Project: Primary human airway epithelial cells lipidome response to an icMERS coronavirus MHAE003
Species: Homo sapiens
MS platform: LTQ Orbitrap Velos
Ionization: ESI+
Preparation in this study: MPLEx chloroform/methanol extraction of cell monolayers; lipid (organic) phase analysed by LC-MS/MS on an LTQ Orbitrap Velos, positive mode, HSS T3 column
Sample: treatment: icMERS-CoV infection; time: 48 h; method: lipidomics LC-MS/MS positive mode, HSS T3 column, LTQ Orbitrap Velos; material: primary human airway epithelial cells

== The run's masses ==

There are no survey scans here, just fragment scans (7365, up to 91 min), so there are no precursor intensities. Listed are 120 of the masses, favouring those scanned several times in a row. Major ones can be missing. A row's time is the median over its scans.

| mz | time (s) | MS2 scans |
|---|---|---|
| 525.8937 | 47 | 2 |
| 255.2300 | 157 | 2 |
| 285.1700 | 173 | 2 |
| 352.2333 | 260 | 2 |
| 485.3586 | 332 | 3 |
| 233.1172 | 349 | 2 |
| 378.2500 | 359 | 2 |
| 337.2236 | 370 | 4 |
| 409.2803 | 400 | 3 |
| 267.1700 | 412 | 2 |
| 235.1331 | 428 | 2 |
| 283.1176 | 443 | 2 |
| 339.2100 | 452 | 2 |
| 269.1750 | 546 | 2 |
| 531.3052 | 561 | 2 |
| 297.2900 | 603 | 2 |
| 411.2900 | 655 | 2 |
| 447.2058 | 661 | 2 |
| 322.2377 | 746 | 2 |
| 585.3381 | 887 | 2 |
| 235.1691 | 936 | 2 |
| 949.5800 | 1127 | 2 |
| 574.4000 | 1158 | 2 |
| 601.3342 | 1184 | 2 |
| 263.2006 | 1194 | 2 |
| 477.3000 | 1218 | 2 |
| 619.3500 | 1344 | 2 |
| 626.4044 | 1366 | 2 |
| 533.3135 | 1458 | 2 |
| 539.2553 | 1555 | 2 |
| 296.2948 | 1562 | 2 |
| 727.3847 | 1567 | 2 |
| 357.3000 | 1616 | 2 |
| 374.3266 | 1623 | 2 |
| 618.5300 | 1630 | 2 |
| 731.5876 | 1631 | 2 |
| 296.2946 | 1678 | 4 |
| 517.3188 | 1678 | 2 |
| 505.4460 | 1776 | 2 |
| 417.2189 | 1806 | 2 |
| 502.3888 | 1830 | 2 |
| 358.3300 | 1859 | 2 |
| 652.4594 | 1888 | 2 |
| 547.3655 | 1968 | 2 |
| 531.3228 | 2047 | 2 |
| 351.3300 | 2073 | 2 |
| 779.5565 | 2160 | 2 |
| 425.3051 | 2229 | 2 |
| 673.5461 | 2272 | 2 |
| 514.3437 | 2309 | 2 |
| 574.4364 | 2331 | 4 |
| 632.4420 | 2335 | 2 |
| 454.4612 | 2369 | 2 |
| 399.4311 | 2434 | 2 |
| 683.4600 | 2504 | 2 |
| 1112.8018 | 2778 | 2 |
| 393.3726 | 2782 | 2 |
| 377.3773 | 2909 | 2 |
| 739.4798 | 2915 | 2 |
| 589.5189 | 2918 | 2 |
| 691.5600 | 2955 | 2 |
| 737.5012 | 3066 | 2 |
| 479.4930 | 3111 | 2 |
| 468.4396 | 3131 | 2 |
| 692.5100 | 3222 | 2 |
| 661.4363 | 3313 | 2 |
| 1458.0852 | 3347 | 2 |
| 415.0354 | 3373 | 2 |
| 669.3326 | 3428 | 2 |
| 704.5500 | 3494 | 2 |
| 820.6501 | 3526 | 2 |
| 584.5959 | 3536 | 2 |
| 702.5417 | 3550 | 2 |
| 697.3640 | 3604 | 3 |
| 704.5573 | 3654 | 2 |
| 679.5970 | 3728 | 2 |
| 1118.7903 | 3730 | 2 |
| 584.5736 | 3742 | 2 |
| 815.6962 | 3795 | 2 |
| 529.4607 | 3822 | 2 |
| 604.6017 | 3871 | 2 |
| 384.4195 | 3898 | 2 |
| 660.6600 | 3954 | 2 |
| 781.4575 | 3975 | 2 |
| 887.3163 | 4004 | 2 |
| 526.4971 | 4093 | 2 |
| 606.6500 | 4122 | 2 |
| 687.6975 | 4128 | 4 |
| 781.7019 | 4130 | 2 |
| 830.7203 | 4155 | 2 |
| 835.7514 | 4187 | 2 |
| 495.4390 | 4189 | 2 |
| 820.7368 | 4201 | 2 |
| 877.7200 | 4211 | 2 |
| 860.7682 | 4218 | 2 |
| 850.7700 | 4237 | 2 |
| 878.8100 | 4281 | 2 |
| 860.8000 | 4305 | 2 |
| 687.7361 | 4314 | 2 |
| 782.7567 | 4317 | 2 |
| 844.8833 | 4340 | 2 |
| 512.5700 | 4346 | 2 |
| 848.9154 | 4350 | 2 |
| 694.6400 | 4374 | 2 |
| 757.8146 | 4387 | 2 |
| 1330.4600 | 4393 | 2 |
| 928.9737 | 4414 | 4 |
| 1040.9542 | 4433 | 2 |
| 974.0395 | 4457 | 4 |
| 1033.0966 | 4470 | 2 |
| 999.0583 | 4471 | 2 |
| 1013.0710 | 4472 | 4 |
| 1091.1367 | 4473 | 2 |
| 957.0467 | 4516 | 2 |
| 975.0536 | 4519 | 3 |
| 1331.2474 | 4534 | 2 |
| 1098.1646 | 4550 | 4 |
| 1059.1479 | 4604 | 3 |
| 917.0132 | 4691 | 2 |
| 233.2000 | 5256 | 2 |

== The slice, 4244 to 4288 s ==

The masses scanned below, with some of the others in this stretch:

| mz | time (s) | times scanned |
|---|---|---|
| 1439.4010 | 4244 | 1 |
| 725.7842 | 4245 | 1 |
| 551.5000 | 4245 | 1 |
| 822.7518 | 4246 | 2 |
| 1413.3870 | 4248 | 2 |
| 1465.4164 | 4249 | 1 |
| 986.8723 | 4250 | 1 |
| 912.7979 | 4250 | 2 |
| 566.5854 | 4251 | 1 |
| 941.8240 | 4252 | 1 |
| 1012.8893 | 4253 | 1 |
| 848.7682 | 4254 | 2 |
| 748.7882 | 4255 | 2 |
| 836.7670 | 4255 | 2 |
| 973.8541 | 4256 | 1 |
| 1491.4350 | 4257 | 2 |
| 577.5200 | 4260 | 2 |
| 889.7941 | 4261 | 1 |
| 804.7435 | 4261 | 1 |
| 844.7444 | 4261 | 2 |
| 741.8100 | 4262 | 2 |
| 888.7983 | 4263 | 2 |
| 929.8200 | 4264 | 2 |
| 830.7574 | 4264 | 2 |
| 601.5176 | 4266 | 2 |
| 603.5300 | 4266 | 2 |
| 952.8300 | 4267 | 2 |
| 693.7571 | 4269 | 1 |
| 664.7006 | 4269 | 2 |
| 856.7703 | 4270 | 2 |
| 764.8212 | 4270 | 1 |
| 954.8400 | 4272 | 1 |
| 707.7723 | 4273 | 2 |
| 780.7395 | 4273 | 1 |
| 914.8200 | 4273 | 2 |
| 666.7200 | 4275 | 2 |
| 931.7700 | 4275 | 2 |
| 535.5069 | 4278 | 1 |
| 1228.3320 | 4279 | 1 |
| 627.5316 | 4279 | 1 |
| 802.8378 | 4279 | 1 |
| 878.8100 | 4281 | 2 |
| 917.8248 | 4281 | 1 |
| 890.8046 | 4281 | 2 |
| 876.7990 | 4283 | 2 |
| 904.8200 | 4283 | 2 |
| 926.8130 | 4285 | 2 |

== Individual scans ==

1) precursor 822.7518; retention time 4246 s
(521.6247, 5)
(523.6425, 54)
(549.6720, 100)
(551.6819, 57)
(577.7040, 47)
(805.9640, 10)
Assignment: Composition C51H100NO6+; not identified further. A better scan would help confirm this.

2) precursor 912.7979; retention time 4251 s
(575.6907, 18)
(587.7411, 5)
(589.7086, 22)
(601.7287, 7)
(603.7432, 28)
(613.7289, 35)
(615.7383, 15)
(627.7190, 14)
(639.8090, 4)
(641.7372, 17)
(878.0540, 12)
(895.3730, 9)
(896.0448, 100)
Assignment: Best ion formula, uncertain: C58H106NO6+.

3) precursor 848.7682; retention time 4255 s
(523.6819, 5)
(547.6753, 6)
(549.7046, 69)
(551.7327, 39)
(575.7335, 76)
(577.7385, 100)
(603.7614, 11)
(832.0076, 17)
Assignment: Best ion formula, uncertain: C53H102NO6+.

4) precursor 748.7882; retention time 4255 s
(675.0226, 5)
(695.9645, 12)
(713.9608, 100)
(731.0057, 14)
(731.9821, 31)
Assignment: Best ion formula, uncertain: C50H102NO2+. A better scan would help confirm this. Much of the strong signal is not assigned to this ion.

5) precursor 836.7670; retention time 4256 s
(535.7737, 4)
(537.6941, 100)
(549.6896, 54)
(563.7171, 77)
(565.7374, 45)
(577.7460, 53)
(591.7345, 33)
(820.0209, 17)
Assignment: Composition C52H102NO6+; not identified further. A better scan would help confirm this.

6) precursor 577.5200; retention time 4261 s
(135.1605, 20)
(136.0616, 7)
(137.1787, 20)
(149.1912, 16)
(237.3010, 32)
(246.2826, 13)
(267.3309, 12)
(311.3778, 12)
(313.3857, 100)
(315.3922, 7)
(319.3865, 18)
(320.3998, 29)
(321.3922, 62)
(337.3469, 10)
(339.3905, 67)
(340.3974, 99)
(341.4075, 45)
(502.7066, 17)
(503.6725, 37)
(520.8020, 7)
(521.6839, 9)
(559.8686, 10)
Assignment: Composition C37H69O4+; not identified further. A better scan would help confirm this.

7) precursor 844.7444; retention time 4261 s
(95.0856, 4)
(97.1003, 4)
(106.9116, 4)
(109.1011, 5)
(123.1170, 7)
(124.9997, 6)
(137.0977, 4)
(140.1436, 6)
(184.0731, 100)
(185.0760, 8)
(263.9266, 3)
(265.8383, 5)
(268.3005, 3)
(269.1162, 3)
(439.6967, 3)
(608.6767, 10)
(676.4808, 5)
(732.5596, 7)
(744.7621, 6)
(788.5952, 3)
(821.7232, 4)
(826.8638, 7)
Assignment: By mass alone: 140.1436 C9H18N+, 123.1170 C9H15+.

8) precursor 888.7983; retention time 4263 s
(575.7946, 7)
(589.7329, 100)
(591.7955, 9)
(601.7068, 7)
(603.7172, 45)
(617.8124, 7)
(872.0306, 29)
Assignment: Best ion formula, uncertain: C56H106NO6+.

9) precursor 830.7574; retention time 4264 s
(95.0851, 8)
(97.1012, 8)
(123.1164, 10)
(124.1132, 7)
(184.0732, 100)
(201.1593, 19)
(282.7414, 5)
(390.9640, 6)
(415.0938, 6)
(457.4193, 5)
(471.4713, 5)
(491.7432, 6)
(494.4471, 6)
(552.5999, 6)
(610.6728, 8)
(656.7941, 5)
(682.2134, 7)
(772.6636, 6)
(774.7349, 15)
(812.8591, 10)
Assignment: By mass alone: 124.1132 C8H14N+, 123.1164 C9H15+, 97.1012 C7H13+, 95.0851 C7H11+.

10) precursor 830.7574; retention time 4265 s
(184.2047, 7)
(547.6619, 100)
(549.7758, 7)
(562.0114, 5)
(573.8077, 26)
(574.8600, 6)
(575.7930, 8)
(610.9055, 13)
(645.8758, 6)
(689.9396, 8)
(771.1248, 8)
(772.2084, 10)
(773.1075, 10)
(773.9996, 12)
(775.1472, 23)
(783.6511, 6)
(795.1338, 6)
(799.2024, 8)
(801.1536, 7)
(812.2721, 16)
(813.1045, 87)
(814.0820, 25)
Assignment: Best ion formula, uncertain: C53H100NO5+. A better scan would help confirm this.

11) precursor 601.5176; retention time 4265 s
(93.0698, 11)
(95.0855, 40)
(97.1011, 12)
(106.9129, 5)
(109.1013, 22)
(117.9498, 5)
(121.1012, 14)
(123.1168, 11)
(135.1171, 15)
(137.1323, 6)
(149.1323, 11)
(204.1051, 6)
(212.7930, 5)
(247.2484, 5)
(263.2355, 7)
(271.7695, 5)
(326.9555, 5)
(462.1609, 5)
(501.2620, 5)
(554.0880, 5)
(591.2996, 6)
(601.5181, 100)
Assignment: Best ion formula, uncertain: C39H69O4+. Estimated probability 0.76.
Peak formulas, by exact mass:
  601.5181 C39H69O4+ precursor
  263.2355 C18H31O+
  149.1323 C11H17+
  137.1323 C10H17+
  135.1171 C10H15+
  123.1168 C9H15+
  121.1012 C9H13+
  109.1013 C8H13+
  97.1011 C7H13+
  95.0855 C7H11+
  93.0698 C7H9+

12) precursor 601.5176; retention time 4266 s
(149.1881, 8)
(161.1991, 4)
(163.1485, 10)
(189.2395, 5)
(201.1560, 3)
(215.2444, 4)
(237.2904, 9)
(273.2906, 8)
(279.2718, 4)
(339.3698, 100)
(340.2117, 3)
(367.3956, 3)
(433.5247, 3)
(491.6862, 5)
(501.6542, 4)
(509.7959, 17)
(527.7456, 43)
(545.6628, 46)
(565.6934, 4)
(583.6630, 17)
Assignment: Composition C39H69O4+; not identified further. A better scan would help confirm this.

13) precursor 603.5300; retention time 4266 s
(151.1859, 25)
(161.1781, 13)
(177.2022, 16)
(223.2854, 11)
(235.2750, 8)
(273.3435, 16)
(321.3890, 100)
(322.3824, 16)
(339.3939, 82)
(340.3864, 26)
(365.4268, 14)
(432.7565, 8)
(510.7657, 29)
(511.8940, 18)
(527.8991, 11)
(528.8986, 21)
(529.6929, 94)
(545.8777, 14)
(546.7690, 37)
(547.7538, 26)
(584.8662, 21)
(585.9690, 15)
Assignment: Composition C39H71O4+; not identified further. A better scan would help confirm this.

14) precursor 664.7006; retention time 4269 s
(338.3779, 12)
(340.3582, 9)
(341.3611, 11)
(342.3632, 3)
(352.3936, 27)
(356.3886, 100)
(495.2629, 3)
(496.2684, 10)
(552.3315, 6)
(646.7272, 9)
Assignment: Reads as inorganic or metal-containing ion. A better scan would help confirm this. Estimated probability 0.78.

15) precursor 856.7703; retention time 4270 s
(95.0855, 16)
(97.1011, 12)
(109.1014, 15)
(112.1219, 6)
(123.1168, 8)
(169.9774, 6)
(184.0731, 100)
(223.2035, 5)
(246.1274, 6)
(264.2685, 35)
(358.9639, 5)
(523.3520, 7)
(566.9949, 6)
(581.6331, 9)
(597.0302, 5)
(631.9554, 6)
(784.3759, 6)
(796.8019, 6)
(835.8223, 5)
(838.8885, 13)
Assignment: By mass alone: 123.1168 C9H15+, 109.1014 C8H13+, 97.1011 C7H13+, 95.0855 C7H11+.

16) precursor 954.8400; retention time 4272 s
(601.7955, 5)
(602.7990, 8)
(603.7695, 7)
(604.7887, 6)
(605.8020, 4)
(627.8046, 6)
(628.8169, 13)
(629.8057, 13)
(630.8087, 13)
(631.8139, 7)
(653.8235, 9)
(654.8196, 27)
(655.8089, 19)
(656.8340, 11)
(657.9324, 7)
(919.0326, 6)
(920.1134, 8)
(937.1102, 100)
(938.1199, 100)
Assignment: Best ion formula, uncertain: C61H110NO6+. What was isolated is the M+2 isotope of that ion.

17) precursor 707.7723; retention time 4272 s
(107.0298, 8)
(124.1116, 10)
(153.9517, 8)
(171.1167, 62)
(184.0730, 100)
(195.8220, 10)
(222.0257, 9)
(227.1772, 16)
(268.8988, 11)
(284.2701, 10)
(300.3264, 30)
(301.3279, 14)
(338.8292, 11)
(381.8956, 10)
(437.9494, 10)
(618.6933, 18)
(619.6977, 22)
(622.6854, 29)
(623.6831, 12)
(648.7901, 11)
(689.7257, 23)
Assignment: By mass alone: 171.1167 C13H15+, 124.1116 C8H14N+.

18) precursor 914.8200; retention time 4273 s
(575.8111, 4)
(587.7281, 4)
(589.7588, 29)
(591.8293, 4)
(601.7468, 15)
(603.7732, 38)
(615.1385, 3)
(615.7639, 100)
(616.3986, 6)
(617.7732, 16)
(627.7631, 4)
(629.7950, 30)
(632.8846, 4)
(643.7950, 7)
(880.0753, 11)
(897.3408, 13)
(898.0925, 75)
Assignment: Best ion formula, uncertain: C58H108NO6+. A better scan would help confirm this.

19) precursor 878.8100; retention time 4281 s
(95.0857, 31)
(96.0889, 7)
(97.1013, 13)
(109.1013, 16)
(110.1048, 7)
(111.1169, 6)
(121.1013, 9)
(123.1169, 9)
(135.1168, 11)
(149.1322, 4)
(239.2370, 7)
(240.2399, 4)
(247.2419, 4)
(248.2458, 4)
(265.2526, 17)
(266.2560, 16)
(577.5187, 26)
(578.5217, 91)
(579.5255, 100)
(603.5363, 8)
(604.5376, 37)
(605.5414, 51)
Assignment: Best ion formula, uncertain: C55H106NO6+. What was isolated is the M+2 isotope of that ion. Estimated probability 0.60.

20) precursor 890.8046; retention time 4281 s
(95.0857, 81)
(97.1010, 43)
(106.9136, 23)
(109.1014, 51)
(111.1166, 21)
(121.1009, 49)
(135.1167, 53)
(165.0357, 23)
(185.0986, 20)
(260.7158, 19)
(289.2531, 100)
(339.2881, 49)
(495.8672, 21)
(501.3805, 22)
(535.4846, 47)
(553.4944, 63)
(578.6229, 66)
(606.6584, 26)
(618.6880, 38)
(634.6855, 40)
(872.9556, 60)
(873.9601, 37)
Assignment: Best ion formula, uncertain: C56H106NO6+. What was isolated is the M+2 isotope of that ion. Estimated probability 0.63.

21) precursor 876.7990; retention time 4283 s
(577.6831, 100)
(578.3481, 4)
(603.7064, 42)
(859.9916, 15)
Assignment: Composition C55H106NO6+; not identified further. A better scan would help confirm this.

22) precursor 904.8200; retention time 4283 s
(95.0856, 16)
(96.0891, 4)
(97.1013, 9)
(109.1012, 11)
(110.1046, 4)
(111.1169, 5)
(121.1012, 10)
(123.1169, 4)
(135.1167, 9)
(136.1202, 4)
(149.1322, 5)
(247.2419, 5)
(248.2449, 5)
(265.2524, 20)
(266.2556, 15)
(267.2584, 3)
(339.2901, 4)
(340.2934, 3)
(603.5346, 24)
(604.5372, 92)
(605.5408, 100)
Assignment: Best ion formula, uncertain: C57H108NO6+. What was isolated is the M+2 isotope of that ion. Estimated probability 0.75.

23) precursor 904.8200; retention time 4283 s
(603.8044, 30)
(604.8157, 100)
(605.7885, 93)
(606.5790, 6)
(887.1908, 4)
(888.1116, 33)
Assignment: Best ion formula, uncertain: C57H108NO6+. What was isolated is the M+2 isotope of that ion.

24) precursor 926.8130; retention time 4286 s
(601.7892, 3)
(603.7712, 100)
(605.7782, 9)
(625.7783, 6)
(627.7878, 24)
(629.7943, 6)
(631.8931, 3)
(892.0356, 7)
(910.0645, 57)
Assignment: Best ion formula, uncertain: C59H108NO6+. A better scan would help confirm this.

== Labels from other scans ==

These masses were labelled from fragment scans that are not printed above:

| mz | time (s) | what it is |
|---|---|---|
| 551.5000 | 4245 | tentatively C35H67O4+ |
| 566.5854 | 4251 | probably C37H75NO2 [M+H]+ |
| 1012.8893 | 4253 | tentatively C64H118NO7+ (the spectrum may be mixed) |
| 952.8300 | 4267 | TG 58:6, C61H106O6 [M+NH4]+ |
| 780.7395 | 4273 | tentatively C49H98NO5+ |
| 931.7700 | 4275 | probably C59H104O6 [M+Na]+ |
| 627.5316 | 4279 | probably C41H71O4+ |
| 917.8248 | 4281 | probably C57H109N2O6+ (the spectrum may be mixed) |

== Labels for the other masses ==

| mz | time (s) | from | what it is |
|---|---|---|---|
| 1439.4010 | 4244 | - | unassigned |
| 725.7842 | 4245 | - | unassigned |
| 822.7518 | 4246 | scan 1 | probably C51H100NO6+ |
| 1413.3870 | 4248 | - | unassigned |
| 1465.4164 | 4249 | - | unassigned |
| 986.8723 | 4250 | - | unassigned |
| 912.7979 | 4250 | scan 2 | tentatively C58H106NO6+ |
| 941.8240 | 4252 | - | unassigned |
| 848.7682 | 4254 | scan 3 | tentatively C53H102NO6+ |
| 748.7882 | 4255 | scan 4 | tentatively C50H102NO2+ (the spectrum may be mixed) |
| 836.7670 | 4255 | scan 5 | probably C52H102NO6+ |
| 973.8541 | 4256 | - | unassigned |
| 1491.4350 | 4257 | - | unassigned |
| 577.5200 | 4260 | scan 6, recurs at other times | probably C37H69O4+ (perhaps background, or a peak's tail) |
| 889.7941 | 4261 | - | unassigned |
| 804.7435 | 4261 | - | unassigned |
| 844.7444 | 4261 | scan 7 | unassigned |
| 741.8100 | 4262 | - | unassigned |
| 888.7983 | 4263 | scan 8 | tentatively C56H106NO6+ |
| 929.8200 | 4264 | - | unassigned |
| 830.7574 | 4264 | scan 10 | tentatively C53H100NO5+ |
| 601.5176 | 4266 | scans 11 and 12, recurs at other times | tentatively C39H69O4+ (perhaps background, or a peak's tail) |
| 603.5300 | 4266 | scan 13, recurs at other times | probably C39H71O4+ (perhaps background, or a peak's tail) |
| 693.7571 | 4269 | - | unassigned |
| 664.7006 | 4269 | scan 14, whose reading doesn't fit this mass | unassigned |
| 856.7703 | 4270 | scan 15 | unassigned |
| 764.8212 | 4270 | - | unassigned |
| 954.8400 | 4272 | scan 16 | perhaps an isotope peak of C61H110NO6+ |
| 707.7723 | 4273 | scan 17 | unassigned |
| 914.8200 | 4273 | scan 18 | tentatively C58H108NO6+ |
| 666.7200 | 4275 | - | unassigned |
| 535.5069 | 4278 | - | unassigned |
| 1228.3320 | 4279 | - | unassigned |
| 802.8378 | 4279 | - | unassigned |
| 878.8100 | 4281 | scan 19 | perhaps an isotope peak of C55H106NO6+ |
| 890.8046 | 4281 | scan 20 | perhaps an isotope peak of C56H106NO6+ |
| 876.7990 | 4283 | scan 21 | probably C55H106NO6+ |
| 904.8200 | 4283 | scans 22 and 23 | perhaps an isotope peak of C57H108NO6+ |
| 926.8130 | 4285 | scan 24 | tentatively C59H108NO6+ |